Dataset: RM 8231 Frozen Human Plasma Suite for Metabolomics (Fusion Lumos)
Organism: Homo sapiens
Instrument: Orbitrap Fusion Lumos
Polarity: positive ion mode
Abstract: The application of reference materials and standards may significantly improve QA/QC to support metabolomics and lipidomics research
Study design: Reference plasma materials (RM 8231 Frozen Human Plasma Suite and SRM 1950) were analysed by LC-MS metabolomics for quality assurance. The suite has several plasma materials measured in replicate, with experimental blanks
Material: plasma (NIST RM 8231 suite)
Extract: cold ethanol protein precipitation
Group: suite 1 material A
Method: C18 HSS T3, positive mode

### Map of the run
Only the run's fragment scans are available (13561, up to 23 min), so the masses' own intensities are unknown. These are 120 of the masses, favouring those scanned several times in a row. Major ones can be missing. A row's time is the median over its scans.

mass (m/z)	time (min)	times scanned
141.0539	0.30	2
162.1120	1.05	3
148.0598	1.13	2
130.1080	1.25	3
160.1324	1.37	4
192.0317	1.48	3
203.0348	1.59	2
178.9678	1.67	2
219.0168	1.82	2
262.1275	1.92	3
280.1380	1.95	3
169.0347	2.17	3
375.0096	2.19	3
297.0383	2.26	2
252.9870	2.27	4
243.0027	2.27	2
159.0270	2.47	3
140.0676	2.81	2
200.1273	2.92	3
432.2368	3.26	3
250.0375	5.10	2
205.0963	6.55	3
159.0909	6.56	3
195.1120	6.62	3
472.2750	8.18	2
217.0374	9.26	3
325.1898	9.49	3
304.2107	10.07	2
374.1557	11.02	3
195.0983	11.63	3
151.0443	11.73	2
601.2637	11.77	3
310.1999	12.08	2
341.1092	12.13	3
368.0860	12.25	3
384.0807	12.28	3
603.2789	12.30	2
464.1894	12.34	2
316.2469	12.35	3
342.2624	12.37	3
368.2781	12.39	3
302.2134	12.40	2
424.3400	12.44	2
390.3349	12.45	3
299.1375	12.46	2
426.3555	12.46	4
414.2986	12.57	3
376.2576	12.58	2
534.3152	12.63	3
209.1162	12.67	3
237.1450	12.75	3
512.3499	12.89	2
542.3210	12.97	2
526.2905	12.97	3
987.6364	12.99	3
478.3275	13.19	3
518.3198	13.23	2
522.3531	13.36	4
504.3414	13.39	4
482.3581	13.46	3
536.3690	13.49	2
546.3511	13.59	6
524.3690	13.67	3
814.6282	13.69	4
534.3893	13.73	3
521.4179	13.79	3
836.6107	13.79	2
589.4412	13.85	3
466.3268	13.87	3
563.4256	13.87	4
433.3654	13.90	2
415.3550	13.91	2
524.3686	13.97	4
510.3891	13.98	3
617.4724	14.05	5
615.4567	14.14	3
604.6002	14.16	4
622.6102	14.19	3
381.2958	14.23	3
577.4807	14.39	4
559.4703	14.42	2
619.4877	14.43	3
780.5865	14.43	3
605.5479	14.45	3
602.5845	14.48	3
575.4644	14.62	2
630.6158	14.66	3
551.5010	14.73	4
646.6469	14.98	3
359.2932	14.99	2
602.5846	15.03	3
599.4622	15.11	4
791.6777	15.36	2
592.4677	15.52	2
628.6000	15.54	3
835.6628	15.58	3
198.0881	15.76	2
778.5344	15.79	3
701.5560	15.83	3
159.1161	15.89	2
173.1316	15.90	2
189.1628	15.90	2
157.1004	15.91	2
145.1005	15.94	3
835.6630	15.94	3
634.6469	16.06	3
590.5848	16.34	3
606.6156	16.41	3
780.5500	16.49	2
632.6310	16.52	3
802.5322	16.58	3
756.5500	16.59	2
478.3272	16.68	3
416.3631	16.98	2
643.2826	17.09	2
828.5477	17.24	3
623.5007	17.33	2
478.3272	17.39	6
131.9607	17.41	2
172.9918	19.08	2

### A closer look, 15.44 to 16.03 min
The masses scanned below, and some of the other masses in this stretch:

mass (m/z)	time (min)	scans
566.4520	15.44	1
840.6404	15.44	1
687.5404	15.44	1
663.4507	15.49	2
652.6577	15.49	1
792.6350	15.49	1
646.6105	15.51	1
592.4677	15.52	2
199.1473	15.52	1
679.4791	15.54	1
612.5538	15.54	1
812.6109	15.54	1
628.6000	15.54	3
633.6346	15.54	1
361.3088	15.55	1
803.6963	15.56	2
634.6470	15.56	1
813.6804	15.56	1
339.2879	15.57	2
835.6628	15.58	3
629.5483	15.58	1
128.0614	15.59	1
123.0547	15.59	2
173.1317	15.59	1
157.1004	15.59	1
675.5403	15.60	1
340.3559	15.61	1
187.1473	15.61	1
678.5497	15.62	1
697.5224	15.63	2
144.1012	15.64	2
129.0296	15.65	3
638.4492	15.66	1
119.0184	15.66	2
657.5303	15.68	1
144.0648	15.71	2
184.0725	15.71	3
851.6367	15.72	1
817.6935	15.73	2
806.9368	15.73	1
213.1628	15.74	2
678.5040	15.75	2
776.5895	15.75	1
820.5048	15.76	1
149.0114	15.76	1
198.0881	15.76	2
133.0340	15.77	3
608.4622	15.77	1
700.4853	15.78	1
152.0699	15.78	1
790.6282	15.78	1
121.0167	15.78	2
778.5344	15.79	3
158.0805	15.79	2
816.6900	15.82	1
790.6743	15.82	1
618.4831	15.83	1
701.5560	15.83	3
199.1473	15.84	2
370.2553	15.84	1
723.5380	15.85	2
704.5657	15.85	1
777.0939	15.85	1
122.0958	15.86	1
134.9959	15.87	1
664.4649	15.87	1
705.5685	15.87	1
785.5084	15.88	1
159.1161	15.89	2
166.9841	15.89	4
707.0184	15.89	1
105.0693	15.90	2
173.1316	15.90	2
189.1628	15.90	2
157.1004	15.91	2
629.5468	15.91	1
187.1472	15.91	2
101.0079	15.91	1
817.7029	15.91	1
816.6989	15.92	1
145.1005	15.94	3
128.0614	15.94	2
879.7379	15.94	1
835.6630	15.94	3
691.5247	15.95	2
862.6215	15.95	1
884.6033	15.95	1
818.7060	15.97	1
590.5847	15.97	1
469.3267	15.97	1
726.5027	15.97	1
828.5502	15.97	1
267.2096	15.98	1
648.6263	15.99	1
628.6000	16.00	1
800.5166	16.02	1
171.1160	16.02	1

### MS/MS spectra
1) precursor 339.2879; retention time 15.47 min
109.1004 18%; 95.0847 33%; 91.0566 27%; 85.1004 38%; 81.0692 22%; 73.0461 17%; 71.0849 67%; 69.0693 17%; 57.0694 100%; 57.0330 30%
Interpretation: The ion is C21H39O3+. Estimated probability 1.00.
Peaks:
- 57.0330 = C3H5O+
- 57.0694 = C4H9+
- 69.0693 = C5H9+
- 71.0849 = C5H11+
- 81.0692 = C6H9+
- 85.1004 = C6H13+
- 95.0847 = C7H11+
- 109.1004 = C8H13+

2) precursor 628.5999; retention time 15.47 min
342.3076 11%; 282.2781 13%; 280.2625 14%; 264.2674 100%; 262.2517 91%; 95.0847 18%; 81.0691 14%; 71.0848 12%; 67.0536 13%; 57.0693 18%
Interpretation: ceramide; Cer 42:3;O2; C42H79NO3; [M+H-H2O]+.
Peaks:
- 57.0693 = C4H9+
- 67.0536 = C5H7+
- 71.0848 = C5H11+
- 81.0691 = C6H9+
- 95.0847 = C7H11+
- 262.2517 = C18H32N+
- 264.2674 = C18H34N+
- 280.2625 = C18H34NO+
- 282.2781 = C18H36NO+

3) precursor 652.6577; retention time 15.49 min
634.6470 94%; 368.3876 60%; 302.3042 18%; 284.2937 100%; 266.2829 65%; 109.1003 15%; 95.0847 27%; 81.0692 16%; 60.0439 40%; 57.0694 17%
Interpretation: Level 3: C42H85NO3 | [M+H]+ | Cer 42:0;O2 or isomer. Only the total of carbons and double bonds is known. (ceramide).
Peaks:
- 95.0847 = C7H11+
- 109.1003 = C8H13+
- 266.2829 = C18H36N+
- 284.2937 = C18H38NO+
- 302.3042 = C18H40NO2+
- 634.6470 = C42H84NO2+

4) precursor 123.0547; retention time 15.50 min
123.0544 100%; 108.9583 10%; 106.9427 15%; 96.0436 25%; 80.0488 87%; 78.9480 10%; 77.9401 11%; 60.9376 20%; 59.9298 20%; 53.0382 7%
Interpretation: Nicotinamide, NC(=O)c1cccnc1; C6H6N2O, [M+H]+. No standard was run. Estimated probability 0.96. Likely class: Pyridines and derivatives.
Candidates for C6H6N2O [M+H]+, with the chance of each:
- Nicotinamide, NC(=O)c1cccnc1 (0.96)
- something else (0.04)
Peaks:
- 53.0382 = C4H5+
- 80.0488 = C5H6N+
- 96.0436 = C5H6NO+
- 123.0544 = precursor

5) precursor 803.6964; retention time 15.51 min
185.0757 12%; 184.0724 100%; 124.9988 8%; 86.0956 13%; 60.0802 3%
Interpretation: Lipid: SM 41:0;O2 (C46H95N2O6P, [M+H]+).
Peaks:
- 86.0956 = C5H12N+
- 124.9988 = C2H6O4P+
- 184.0724 = C5H15NO4P+

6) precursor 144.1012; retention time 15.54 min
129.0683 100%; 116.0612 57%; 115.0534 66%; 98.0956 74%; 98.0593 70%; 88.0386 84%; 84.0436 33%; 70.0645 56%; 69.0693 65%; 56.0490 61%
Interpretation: The ion is C7H14NO2+. May be an in-source fragment. Estimated probability 0.99.
Peaks:
- 56.0490 = C3H6N+
- 69.0693 = C5H9+
- 70.0645 = C4H8N+
- 84.0436 = C4H6NO+
- 88.0386 = C3H6NO2+
- 98.0593 = C5H8NO+
- 98.0956 = C6H12N+

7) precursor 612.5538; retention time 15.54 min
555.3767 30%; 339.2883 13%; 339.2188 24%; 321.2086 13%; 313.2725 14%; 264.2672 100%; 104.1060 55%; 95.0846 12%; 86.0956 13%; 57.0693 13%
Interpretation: Tentative composition C37H74NO5+. Estimated probability 0.74. Likely class: Glycerolipids.
Peaks:
- 57.0693 = C4H9+
- 95.0846 = C7H11+
- 264.2672 = C18H34N+
- 313.2725 = C19H37O3+

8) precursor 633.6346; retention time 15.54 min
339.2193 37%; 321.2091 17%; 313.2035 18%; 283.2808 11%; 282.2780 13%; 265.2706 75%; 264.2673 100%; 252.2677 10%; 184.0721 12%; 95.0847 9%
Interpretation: By mass alone: 95.0847 C7H11+.

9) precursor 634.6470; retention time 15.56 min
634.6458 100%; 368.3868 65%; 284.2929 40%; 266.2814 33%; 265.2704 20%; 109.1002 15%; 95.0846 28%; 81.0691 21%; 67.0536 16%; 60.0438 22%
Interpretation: Comes out with scan 3, and together they fit one molecule, C42H85NO3, as [M+H]+ there and [M+H-H2O]+ here. That would make the ion C42H84NO2+.
Peaks:
- 60.0438 = C2H6NO+
- 67.0536 = C5H7+
- 81.0691 = C6H9+
- 95.0846 = C7H11+
- 109.1002 = C8H13+
- 266.2814 = C18H36N+
- 284.2929 = C18H38NO+
- 368.3868 = C24H50NO+
- 634.6458 = precursor

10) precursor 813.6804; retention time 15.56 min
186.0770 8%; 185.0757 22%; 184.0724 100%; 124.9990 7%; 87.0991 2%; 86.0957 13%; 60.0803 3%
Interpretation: Lipid: SM 42:2;O2 (C47H93N2O6P, [M+H]+).
Peaks:
- 86.0957 = C5H12N+
- 124.9990 = C2H6O4P+
- 184.0724 = C5H15NO4P+

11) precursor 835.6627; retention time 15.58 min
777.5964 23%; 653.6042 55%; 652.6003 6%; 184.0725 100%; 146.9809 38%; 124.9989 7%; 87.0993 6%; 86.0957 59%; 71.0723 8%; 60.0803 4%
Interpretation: Appears at about the same time as scan 10, and the two masses fit one molecule, C47H93N2O6P, as [M+H]+ there and [M+Na]+ here. So this ion is probably C47H93N2NaO6P+.
Peaks:
- 86.0957 = C5H12N+
- 146.9809 = C2H5NaO4P+

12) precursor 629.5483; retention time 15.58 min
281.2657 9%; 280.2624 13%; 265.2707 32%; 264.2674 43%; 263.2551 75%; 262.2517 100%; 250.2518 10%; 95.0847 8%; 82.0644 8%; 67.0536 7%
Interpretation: By mass alone: 95.0847 C7H11+, 82.0644 C5H8N+, 67.0536 C5H7+.

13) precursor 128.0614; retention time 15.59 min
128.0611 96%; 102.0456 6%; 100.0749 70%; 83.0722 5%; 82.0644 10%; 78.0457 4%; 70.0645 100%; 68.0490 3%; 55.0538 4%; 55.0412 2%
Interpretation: No confident match or formula.

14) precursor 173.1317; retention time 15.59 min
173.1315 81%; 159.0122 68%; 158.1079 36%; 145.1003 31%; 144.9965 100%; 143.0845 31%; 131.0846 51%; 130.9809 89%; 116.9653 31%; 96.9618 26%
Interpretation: Tentative composition C13H17+. May be an in-source fragment. Some main peaks are unassigned, so the spectrum may be mixed.

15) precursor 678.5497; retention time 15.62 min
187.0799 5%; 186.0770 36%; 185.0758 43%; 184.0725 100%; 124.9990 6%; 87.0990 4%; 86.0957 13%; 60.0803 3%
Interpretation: Tentative formulas, best first: C36H77N3O6P+, score 0.10. By mass alone: 86.0957 C5H12N+.

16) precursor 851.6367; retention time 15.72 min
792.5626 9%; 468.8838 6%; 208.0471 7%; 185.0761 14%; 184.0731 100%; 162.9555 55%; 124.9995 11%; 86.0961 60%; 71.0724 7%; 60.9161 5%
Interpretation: The ion is C47H93KN2O6P+. Another ion of the same compound would help confirm this.

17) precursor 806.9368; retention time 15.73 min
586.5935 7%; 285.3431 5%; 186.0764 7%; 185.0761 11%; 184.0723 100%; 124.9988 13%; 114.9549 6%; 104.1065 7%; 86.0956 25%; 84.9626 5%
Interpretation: By mass alone: 104.1065 C5H14NO+, 86.0956 C5H12N+.

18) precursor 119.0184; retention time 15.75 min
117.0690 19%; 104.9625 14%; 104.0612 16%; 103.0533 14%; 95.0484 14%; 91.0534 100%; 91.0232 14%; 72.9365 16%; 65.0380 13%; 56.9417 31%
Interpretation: Reads as inorganic or metal-containing ion. This scan alone may not settle the call. Estimated probability 0.78.

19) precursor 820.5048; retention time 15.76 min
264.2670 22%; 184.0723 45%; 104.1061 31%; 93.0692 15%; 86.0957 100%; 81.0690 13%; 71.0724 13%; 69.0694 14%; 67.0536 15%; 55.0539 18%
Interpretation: By mass alone: 104.1061 C5H14NO+, 93.0692 C7H9+, 86.0957 C5H12N+, 81.0690 C6H9+, 69.0694 C5H9+, 67.0536 C5H7+, 55.0539 C4H7+.

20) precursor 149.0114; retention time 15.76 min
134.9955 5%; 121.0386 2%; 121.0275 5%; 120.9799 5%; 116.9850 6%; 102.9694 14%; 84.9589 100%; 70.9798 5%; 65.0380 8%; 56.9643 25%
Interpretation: Reads as calcium adduct ion (CaC3H9O4+). This scan alone may not settle the call. Estimated probability 0.94.

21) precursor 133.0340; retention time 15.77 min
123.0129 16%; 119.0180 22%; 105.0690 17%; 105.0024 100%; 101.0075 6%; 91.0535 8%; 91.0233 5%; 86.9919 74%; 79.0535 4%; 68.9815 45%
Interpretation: Reads as magnesium adduct ion (MgC3H9O4+). Estimated probability 0.97.

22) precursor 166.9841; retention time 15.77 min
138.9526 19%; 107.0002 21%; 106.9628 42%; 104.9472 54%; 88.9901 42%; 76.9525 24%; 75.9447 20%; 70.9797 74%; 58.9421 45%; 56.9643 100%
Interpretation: Reads as inorganic or metal-containing ion. Estimated probability 0.80.

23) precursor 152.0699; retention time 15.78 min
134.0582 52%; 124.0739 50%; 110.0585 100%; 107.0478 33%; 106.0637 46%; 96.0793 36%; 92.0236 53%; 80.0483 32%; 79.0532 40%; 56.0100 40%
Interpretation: Losses from the precursor: H2O to 134.0582, CO to 124.0739, C2H2O to 110.0585, CH2O2 to 106.0637. By mass alone: 106.0637 C7H8N+, 92.0236 C4H2N3+, 80.0483 C5H6N+, 79.0532 C6H7+.

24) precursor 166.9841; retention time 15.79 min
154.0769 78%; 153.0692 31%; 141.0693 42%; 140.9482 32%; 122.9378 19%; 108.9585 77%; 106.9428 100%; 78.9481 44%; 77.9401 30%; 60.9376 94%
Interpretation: Reads as inorganic or metal-containing ion. Estimated probability 0.80.

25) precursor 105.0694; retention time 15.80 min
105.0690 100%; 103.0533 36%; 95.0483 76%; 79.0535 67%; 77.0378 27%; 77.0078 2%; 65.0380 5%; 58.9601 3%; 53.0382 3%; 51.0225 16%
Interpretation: The ion is C8H9+.

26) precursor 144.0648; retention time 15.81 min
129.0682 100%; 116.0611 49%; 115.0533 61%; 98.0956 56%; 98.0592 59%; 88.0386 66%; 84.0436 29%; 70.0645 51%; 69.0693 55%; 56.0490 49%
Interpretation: Losses from the precursor: CH2O2 to 98.0592, C2H4O2 to 84.0436, C2H2O3 to 70.0645. By mass alone: 98.0592 C5H8NO+, 88.0386 C3H6NO2+, 84.0436 C4H6NO+, 70.0645 C4H8N+, 69.0693 C5H9+, 56.0490 C3H6N+.

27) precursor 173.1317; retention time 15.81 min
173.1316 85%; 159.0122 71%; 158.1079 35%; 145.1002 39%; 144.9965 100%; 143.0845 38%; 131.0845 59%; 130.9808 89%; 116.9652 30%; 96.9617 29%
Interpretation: Tentative composition C13H17+. The call may need more than this one scan. Some main peaks are unassigned, so the spectrum may be mixed.

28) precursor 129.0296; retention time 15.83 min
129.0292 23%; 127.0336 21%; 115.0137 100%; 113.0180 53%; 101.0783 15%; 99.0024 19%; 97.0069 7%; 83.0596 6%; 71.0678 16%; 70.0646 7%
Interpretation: Reads as magnesium adduct ion (MgC6H5N2+). Estimated probability 0.91.

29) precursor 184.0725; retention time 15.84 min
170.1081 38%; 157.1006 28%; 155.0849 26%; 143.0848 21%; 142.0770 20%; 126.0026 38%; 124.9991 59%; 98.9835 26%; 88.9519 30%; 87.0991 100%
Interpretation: The ion is C5H15NO4P+. May be an in-source fragment. Some main peaks are unassigned, so the spectrum may be mixed.

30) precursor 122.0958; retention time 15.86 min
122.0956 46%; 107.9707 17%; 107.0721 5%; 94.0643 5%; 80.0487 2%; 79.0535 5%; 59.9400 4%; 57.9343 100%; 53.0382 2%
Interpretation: Tentative composition C8H12N+. Some main peaks are unassigned, so the spectrum may be mixed.

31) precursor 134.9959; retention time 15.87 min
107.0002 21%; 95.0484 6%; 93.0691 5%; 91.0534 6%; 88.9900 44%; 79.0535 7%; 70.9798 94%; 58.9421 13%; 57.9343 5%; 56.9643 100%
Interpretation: Reads as calcium adduct ion (CaC2H7O4+). Estimated probability 0.93.

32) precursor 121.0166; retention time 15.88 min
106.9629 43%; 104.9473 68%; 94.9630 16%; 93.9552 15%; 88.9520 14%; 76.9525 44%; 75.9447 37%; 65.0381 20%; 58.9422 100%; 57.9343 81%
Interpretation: Reads as inorganic or metal-containing ion. Estimated probability 0.80.

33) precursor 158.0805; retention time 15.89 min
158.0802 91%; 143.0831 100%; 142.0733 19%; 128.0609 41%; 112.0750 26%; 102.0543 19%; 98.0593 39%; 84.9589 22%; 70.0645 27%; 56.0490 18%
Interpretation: Likely formula C7H11NO3 ([M+H]+, ion C7H12NO3+). Estimated probability 0.80.
Peaks:
- 56.0490 = C3H6N+
- 70.0645 = C4H8N+
- 98.0593 = C5H8NO+
- 102.0543 = C4H8NO2+
- 112.0750 = C6H10NO+
- 158.0802 = precursor

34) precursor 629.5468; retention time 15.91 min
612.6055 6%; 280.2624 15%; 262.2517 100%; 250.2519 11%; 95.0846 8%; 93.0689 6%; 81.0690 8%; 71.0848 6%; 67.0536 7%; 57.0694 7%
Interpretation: Tentative composition C41H73O4+. This scan alone may not settle the call. Some main peaks are unassigned, so the spectrum may be mixed.

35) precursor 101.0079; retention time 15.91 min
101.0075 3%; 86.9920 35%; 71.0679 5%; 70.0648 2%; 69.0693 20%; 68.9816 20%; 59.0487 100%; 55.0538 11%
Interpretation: Reads as magnesium adduct ion (MgC2H5O3+). This scan alone may not settle the call. Estimated probability 0.95.

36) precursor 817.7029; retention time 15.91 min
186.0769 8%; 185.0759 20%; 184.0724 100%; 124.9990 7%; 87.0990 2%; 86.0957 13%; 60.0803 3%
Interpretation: Tentative composition C47H96N2O6P+. The selected precursor is its M+2 isotope peak. Estimated probability 0.51.

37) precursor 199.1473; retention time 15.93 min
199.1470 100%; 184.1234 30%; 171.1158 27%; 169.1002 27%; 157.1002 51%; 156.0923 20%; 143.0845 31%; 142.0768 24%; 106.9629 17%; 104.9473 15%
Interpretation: The ion is C15H19+. Estimated probability 1.00.
Peaks:
- 142.0768 = C11H10+•
- 143.0845 = C11H11+
- 156.0923 = C12H12+•
- 157.1002 = C12H13+
- 169.1002 = C13H13+
- 171.1158 = C13H15+
- 184.1234 = C14H16+•
- 199.1470 = precursor

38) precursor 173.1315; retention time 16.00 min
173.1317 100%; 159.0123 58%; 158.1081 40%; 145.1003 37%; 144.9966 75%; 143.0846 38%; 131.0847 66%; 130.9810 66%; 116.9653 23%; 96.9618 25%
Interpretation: Tentative composition C13H17+. The call may need more than this one scan.

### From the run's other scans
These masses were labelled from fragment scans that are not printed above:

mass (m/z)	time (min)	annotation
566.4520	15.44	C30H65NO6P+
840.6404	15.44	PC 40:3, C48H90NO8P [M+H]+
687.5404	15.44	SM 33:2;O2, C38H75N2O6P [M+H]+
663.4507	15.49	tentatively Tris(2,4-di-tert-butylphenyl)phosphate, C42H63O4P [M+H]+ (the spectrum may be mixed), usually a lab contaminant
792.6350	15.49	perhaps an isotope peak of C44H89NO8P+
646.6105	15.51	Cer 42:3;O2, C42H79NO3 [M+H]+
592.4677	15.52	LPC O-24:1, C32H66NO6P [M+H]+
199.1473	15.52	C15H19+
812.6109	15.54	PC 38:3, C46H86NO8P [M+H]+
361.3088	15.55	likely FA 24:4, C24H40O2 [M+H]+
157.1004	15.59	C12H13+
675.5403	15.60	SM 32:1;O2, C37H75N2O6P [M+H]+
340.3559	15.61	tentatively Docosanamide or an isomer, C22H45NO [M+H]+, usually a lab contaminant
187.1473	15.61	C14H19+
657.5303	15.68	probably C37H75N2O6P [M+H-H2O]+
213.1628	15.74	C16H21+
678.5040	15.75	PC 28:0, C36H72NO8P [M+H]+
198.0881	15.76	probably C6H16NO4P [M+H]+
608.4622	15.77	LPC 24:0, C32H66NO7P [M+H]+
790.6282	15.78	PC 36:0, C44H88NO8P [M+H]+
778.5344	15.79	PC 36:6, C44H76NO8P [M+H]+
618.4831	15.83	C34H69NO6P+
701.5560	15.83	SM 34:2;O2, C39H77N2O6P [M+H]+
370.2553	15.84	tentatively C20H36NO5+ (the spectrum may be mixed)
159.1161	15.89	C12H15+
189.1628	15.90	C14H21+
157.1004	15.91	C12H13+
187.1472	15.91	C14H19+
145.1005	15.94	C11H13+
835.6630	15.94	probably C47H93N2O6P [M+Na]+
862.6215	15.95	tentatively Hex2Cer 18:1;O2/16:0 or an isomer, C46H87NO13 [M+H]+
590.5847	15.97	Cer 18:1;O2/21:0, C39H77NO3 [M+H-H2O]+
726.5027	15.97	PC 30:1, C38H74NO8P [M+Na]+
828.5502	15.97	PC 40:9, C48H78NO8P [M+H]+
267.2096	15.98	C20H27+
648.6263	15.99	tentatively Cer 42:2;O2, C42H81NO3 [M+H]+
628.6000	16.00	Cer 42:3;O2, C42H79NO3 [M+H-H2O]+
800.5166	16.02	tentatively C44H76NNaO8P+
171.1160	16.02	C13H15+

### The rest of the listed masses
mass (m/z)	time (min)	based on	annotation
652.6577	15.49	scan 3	tentatively Cer 42:0;O2 or an isomer, C42H85NO3 [M+H]+
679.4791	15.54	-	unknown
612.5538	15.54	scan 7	tentatively C37H74NO5+
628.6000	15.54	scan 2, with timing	probably [M+H-H2O]+ of the molecule that gives 646.6105 (Cer 42:3;O2)
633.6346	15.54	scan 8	unknown
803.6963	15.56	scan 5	SM 41:0;O2, C46H95N2O6P [M+H]+
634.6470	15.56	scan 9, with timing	probably [M+H-H2O]+ of the molecule that gives 652.6577 (tentatively Cer 42:0;O2 or an isomer)
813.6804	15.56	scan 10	SM 42:2;O2, C47H93N2O6P [M+H]+
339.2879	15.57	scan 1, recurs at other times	C21H39O3+ (perhaps background, or a peak's tail)
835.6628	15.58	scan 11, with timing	probably [M+Na]+ of the molecule that gives 813.6804 (SM 42:2;O2)
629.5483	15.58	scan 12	unknown
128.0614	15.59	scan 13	unknown
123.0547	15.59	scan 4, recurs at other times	Nicotinamide, C6H6N2O [M+H]+ (perhaps background, or a peak's tail)
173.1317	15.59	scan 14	tentatively C13H17+ (the spectrum may be mixed)
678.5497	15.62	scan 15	unknown
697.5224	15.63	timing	probably [M+Na]+ of the molecule that gives 675.5403 (SM 32:1;O2)
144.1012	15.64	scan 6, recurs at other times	C7H14NO2+ (perhaps background, or a peak's tail)
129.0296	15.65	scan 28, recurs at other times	probably a magnesium adduct ion (perhaps background, or a peak's tail)
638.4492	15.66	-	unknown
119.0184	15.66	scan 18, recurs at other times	probably an inorganic or metal-containing ion (perhaps background, or a peak's tail)
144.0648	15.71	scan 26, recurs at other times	unknown (perhaps background, or a peak's tail)
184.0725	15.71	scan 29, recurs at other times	probably C5H15NO4P+ (the spectrum may be mixed) (perhaps background, or a peak's tail)
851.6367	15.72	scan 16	probably C47H93KN2O6P+
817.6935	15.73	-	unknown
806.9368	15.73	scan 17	unknown
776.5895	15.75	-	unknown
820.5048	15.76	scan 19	unknown
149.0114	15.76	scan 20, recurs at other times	probably a calcium adduct ion (perhaps background, or a peak's tail)
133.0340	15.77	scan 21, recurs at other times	probably a magnesium adduct ion (perhaps background, or a peak's tail)
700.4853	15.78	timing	probably [M+Na]+ of the molecule that gives 678.5040 (PC 28:0)
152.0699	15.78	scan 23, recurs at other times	unknown (perhaps background, or a peak's tail)
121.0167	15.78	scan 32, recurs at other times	probably an inorganic or metal-containing ion (perhaps background, or a peak's tail)
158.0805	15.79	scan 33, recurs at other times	probably C7H11NO3 [M+H]+ (perhaps background, or a peak's tail)
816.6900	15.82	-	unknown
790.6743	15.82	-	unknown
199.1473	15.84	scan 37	C15H19+
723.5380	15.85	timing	probably [M+Na]+ of the molecule that gives 701.5560 (SM 34:2;O2)
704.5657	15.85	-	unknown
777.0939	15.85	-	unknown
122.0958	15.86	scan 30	tentatively C8H12N+ (the spectrum may be mixed)
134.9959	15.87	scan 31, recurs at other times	probably a calcium adduct ion (perhaps background, or a peak's tail)
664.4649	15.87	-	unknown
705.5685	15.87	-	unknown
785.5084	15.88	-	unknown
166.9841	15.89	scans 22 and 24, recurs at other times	probably an inorganic or metal-containing ion (perhaps background, or a peak's tail)
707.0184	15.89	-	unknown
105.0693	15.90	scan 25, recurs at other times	probably C8H9+ (perhaps background, or a peak's tail)
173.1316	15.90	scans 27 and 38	tentatively C13H17+ (the spectrum may be mixed)
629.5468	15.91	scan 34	tentatively C41H73O4+ (the spectrum may be mixed)
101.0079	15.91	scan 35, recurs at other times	probably a magnesium adduct ion (perhaps background, or a peak's tail)
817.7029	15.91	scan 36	perhaps an isotope peak of C47H96N2O6P+
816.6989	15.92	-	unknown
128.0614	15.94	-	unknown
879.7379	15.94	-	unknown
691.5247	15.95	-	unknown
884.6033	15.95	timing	probably [M+Na]+ of the molecule that gives 862.6215 (tentatively Hex2Cer 18:1;O2/16:0 or an isomer)
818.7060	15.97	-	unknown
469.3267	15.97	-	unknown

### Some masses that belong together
- At 15.49 min, 2 masses probably come from one molecule, tentatively Cer 42:0;O2 or an isomer (C42H85NO3): 652.6577 [M+H]+ and 634.6470 [M+H-H2O]+.
- At 15.51 min, 2 masses probably come from one molecule, Cer 42:3;O2 (C42H79NO3): 646.6105 [M+H]+ and 628.6000 [M+H-H2O]+.
- At 15.56 min, 2 masses probably come from one molecule, SM 42:2;O2 (C47H93N2O6P): 813.6804 [M+H]+ and 835.6628 [M+Na]+.
- At 15.60 min, 2 masses probably come from one molecule, SM 32:1;O2 (C37H75N2O6P): 675.5403 [M+H]+ and 697.5224 [M+Na]+.
- At 15.75 min, 2 masses probably come from one molecule, PC 28:0 (C36H72NO8P): 678.5040 [M+H]+ and 700.4853 [M+Na]+.
- At 15.83 min, 2 masses probably come from one molecule, SM 34:2;O2 (C39H77N2O6P): 701.5560 [M+H]+ and 723.5380 [M+Na]+.
- At 15.95 min, 2 masses probably come from one molecule, tentatively Hex2Cer 18:1;O2/16:0 or an isomer (C46H87NO13): 862.6215 [M+H]+ and 884.6033 [M+Na]+.